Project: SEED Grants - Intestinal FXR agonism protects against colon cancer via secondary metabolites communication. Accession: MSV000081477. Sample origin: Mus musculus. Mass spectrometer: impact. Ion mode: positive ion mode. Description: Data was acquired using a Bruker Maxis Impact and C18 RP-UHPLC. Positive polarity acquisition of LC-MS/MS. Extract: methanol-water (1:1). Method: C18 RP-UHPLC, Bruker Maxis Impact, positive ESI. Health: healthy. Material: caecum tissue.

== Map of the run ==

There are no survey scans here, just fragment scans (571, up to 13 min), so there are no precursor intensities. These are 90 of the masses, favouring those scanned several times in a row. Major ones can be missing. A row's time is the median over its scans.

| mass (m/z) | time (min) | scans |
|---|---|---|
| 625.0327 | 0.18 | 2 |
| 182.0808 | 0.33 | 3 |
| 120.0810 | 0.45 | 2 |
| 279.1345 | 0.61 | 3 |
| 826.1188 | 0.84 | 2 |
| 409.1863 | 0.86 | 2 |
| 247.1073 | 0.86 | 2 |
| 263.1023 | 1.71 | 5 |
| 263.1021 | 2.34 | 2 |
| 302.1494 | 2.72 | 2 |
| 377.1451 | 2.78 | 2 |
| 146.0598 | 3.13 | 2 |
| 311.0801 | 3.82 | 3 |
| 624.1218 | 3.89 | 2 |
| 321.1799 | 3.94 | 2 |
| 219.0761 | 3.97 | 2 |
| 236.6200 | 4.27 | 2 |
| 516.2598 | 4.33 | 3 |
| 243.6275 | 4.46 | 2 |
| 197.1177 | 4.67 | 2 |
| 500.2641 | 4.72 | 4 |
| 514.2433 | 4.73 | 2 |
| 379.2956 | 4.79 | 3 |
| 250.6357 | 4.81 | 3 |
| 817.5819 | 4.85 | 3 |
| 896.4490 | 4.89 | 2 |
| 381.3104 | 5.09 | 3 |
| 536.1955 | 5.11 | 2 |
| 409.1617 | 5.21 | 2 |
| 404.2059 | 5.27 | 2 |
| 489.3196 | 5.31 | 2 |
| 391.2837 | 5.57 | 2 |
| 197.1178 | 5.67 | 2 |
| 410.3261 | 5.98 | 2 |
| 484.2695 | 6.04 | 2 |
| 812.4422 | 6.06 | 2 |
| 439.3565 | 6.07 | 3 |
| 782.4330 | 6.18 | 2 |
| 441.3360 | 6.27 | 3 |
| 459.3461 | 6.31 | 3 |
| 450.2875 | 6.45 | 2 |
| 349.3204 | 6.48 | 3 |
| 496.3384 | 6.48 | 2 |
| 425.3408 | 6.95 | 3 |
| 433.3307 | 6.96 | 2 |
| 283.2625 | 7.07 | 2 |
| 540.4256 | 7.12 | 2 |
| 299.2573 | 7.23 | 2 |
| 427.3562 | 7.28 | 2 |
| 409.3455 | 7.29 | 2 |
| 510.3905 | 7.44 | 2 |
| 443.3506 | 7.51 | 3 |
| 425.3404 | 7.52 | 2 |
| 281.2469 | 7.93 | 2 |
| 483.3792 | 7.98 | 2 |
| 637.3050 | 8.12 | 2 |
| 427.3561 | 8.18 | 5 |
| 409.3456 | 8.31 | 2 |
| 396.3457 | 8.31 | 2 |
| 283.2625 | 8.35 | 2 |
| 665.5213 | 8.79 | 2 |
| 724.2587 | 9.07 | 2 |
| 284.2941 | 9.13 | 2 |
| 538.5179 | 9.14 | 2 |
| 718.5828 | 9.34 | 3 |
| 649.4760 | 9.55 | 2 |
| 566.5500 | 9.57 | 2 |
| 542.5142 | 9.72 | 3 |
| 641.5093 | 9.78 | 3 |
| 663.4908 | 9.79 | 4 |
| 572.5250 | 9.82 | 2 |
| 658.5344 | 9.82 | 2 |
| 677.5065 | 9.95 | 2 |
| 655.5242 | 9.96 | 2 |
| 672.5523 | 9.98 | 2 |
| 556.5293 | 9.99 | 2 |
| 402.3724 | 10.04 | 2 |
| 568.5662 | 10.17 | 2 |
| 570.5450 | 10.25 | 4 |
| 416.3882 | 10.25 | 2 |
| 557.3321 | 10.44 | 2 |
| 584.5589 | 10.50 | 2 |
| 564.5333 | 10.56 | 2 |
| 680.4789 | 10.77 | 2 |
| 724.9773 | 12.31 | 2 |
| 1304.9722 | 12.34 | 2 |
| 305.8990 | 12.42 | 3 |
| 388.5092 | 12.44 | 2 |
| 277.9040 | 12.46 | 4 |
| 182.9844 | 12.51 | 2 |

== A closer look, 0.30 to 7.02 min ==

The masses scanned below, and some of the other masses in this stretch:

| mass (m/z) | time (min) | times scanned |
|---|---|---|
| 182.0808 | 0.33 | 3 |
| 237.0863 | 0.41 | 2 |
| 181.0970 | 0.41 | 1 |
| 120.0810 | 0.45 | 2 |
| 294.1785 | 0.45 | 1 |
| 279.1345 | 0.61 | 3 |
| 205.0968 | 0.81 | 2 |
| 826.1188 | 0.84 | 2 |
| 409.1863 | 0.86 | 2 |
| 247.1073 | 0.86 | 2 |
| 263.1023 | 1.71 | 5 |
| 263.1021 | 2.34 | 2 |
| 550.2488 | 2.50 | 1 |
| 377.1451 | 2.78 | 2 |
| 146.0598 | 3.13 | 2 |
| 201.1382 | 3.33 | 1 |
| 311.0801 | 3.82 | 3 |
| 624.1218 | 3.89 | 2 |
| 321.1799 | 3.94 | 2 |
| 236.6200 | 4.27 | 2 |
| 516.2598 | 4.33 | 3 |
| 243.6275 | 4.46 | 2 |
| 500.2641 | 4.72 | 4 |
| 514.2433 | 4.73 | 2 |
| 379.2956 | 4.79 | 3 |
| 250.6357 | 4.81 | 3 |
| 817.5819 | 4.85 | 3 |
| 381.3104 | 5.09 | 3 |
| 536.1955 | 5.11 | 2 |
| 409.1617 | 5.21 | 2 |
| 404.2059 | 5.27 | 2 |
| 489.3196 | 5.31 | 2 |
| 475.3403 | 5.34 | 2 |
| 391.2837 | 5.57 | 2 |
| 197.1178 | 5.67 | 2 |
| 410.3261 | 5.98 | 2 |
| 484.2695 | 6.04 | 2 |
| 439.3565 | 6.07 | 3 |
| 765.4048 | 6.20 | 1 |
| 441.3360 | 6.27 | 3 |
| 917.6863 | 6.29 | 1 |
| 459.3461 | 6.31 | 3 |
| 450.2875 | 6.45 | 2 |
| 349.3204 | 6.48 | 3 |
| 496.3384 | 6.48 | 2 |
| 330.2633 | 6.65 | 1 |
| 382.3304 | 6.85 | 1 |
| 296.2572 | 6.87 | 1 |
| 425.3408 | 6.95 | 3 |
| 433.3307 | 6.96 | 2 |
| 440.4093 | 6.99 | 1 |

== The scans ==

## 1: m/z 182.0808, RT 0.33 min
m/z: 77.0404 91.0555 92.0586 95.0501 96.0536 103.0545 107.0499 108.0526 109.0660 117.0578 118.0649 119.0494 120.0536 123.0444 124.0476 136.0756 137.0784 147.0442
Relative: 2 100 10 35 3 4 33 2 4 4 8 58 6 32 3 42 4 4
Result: [M+H]+, C9H11NO3, O=C(O)C(N)Cc1ccc(O)cc1, Tyrosine [level 2]. Compound class: Carboxylic acids and derivatives.

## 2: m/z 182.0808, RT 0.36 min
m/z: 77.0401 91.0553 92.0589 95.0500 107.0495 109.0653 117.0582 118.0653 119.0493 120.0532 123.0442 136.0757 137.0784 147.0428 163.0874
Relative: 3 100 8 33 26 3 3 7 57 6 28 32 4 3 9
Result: [M+H]+, C9H11NO3, NC(Cc1ccc(O)cc1)C(=O)O, Tyrosine [level 2]. Compound class: Organic acids and derivatives > Carboxylic acids and derivatives.

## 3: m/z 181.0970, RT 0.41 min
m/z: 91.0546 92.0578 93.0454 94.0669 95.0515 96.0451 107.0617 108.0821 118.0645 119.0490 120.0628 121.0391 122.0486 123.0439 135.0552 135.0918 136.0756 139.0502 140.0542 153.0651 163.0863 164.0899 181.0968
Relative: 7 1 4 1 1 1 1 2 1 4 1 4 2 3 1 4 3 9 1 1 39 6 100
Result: The ion is C9H13N2O2+.

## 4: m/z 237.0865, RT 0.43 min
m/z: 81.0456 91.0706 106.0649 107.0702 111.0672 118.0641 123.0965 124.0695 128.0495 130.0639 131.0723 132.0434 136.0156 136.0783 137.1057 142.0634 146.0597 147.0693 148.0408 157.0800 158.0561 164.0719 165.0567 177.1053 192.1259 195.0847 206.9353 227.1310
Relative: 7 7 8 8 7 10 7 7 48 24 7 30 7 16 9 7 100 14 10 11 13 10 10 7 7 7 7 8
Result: The ion is C11H13N2O4+.
Structure candidates for C11H12N2O4 [M+H]+, most likely first:
- Formylkynurenine, NC(CC(=O)c1ccccc1NC=O)C(=O)O (0.30)
- 3-(3-hydroxy-2-oxo-2,3-dihydro-1H-indol-3-yl)-alanine, NC(CC1(O)C(=O)Nc2ccccc21)C(=O)O (0.08)
- 2-(N,N-dihydroxyamino)-3-(1H-indol-3-yl)propanoic acid, O=C(O)C(Cc1c[nH]c2ccccc12)N(O)O (0.05)
- not listed (0.57)

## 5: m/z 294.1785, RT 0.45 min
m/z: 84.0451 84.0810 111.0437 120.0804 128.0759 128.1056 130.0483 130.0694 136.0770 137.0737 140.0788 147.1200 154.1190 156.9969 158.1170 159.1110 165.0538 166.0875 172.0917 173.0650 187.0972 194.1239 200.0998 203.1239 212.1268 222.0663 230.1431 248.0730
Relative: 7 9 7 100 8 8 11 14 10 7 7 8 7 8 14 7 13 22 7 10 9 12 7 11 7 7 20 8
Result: Low-mass fragments fit 84.0810 C5H10N+, 84.0451 C4H6NO+.

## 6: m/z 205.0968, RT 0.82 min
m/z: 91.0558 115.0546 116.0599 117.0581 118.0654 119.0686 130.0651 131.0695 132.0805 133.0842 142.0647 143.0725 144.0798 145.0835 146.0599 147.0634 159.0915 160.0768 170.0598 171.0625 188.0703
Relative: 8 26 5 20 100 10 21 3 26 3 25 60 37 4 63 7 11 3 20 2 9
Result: [M+H]+, C11H12N2O2, NC(Cc1c[nH]c2ccccc12)C(=O)O, Tryptophan [level 2]. Compound class: Organoheterocyclic compounds > Indoles and derivatives.

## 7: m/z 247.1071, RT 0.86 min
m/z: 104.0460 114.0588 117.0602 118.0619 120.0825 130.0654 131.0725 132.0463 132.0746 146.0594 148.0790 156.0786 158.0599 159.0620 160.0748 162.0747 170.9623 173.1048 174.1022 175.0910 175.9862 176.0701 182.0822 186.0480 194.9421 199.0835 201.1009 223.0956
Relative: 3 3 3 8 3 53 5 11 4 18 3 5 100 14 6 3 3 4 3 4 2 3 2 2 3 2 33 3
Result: Likely formula C13H14N2O3 ([M+H]+, ion C13H15N2O3+).

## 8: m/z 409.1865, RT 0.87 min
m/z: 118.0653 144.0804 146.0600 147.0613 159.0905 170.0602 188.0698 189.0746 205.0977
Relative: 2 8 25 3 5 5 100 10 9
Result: The ion is C22H25N4O4+. Class: Indoles and derivatives.

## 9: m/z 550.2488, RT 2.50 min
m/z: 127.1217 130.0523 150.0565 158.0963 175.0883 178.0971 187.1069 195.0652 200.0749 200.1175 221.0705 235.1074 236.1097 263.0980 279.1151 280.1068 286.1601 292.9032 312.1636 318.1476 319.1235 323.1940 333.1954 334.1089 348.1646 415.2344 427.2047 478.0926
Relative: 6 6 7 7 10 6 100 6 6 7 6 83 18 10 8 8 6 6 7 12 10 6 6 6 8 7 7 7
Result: Low-mass fragments fit 158.0963 C11H12N+.

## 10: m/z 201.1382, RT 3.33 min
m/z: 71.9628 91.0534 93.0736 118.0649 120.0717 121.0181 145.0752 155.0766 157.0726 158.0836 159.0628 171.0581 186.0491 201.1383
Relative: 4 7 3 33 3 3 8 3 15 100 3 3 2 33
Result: Likely formula C13H16N2 ([M+H]+, ion C13H17N2+).
Structure candidates for C13H16N2 [M+H]+, most likely first:
- 2-butyl-5-phenyl-1H-imidazole, CCCCc1ncc(-c2ccccc2)[nH]1 (0.46)
- 2-(2-methylpropyl)-5-phenyl-1H-imidazole, CC(C)Cc1ncc(-c2ccccc2)[nH]1 (0.04)
- 2-butan-2-yl-5-phenyl-1H-imidazole, CCC(C)c1ncc(-c2ccccc2)[nH]1 (0.03)
- not listed (0.47)

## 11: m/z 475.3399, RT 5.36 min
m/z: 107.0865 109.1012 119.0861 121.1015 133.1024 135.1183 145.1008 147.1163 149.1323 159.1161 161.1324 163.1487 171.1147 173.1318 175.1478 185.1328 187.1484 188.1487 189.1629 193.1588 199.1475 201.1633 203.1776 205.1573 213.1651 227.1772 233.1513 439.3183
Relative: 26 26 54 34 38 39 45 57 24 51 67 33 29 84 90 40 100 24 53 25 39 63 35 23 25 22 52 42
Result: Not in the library, but it fragments like ilexgeninA (CC1CCC2(C(=O)O)CCC3(C)C(=CCC4C5(C)CCC(O)C(C)(C(=O)O)C5CCC43C)C2C1(C)O) offset by -27.9949 = -CO. Formula C29H46O5, [M+H]+. The formula is firmer than the structure.

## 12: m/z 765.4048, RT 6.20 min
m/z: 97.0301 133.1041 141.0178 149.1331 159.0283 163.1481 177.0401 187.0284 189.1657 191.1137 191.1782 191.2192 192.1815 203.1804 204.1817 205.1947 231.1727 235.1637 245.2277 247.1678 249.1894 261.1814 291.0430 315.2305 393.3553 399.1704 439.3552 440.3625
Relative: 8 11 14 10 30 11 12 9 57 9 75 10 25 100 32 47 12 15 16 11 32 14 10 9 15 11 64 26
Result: Likely formula C40H60O14 ([M+H]+, ion C40H61O14+).

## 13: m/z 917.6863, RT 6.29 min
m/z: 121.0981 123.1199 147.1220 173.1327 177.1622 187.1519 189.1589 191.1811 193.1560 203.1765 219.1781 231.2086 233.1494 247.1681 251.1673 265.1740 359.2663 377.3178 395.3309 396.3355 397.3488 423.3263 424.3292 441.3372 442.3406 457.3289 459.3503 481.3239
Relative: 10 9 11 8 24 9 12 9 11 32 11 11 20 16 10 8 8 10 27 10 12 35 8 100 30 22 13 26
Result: Tentative composition C58H93O8+. This ion alone may not settle the call.

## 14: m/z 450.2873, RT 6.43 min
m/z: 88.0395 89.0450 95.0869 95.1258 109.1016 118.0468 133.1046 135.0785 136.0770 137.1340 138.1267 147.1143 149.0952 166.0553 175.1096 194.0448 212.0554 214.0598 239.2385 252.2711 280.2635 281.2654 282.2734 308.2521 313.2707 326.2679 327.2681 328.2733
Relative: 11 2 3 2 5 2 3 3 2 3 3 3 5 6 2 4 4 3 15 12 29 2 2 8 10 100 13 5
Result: Low-mass fragments fit 109.1016 C8H13+, 88.0395 C3H6NO2+.

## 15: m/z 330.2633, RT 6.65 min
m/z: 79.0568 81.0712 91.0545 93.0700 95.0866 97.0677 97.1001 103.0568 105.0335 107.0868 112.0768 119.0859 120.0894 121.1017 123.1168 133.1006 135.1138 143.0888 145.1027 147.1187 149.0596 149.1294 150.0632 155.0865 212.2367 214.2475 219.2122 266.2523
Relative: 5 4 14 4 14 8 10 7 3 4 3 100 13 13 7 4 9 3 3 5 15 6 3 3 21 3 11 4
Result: The ion is C18H36NO4+.

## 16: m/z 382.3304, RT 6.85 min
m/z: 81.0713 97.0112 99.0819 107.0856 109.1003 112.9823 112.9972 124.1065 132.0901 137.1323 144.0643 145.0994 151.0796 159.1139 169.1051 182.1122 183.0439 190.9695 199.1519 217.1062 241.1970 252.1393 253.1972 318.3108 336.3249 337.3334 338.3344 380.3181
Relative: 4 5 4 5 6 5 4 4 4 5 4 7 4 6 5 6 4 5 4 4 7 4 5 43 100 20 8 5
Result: The ion is C23H44NO3+.

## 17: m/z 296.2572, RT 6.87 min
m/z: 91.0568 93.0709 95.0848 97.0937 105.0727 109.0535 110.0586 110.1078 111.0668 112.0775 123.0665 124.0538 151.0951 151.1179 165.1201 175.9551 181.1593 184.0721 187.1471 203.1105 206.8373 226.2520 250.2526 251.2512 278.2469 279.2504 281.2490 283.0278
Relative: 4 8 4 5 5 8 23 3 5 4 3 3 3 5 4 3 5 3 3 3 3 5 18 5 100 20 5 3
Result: The ion is C18H34NO2+.

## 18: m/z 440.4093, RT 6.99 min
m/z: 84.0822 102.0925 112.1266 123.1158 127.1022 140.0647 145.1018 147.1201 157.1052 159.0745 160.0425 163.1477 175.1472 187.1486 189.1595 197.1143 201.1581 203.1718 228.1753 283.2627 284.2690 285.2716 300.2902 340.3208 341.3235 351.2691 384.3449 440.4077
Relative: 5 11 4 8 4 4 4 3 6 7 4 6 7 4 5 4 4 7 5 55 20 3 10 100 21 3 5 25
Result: Likely formula C27H53NO3 ([M+H]+, ion C27H54NO3+). Class: Fatty Acyls.
Structure candidates for C27H53NO3 [M+H]+, most likely first:
- CCCCCCCCCCCCCCCC(=O)OCCN1C(C)(C)CC(O)CC1(C)C (in silico) (0.21)
- not listed (0.79)

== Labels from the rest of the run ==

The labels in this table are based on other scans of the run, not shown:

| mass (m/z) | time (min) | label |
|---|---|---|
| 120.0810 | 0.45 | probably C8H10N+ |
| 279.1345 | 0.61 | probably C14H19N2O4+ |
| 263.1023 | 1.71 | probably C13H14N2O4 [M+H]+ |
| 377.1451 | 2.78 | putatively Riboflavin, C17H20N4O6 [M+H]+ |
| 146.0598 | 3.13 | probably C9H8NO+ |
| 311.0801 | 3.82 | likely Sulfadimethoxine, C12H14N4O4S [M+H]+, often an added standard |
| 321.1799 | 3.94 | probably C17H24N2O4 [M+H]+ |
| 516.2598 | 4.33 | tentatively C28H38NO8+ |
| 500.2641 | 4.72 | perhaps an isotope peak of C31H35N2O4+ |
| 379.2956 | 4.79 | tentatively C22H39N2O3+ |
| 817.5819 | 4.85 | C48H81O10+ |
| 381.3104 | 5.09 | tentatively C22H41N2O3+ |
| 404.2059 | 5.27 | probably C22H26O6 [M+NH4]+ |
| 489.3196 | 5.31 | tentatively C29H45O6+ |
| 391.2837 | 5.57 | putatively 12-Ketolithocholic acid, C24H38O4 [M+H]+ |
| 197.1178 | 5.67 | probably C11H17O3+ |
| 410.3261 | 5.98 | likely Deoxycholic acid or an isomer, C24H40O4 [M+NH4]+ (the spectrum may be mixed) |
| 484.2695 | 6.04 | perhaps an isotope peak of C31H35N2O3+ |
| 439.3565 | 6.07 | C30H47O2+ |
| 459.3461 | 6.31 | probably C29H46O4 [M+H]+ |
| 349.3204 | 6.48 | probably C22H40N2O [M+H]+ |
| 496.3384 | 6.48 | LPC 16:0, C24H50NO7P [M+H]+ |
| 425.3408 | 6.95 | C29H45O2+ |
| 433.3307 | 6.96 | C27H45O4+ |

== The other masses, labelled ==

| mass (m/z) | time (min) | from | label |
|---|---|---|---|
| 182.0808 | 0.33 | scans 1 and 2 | putatively Tyrosine, C9H11NO3 [M+H]+ |
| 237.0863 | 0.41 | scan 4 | C11H13N2O4+ |
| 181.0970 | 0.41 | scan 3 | C9H13N2O2+ |
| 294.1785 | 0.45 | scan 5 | no label |
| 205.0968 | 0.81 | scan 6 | putatively Tryptophan, C11H12N2O2 [M+H]+ |
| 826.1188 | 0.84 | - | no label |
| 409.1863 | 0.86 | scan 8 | C22H25N4O4+ |
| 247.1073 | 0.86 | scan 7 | probably C13H14N2O3 [M+H]+ |
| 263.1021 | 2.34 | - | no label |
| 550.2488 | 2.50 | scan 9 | no label |
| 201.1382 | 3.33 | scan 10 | probably C13H16N2 [M+H]+ |
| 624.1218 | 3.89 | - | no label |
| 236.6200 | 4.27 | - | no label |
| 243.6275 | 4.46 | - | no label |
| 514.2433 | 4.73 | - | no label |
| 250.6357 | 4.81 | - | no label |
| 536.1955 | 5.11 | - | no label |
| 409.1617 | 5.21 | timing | probably [M+Na]+ of the molecule that gives 404.2059 (C22H26O6) |
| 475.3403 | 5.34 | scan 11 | probably C29H46O5 [M+H]+ |
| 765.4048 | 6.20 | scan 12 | probably C40H60O14 [M+H]+ |
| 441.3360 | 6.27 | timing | probably [M+H-H2O]+ of the molecule that gives 459.3461 (C29H46O4) |
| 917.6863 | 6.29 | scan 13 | tentatively C58H93O8+ |
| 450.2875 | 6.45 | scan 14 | no label |
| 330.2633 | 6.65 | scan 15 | C18H36NO4+ |
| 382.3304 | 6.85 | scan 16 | C23H44NO3+ |
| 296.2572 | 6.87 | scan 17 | C18H34NO2+ |
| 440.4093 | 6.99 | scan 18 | probably C27H53NO3 [M+H]+ |

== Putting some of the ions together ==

- At 5.27 min, 2 masses probably come from one molecule, C22H26O6: 404.2059 [M+NH4]+ and 409.1617 [M+Na]+.
- At 6.31 min, 2 masses probably come from one molecule, C29H46O4: 459.3461 [M+H]+ and 441.3360 [M+H-H2O]+.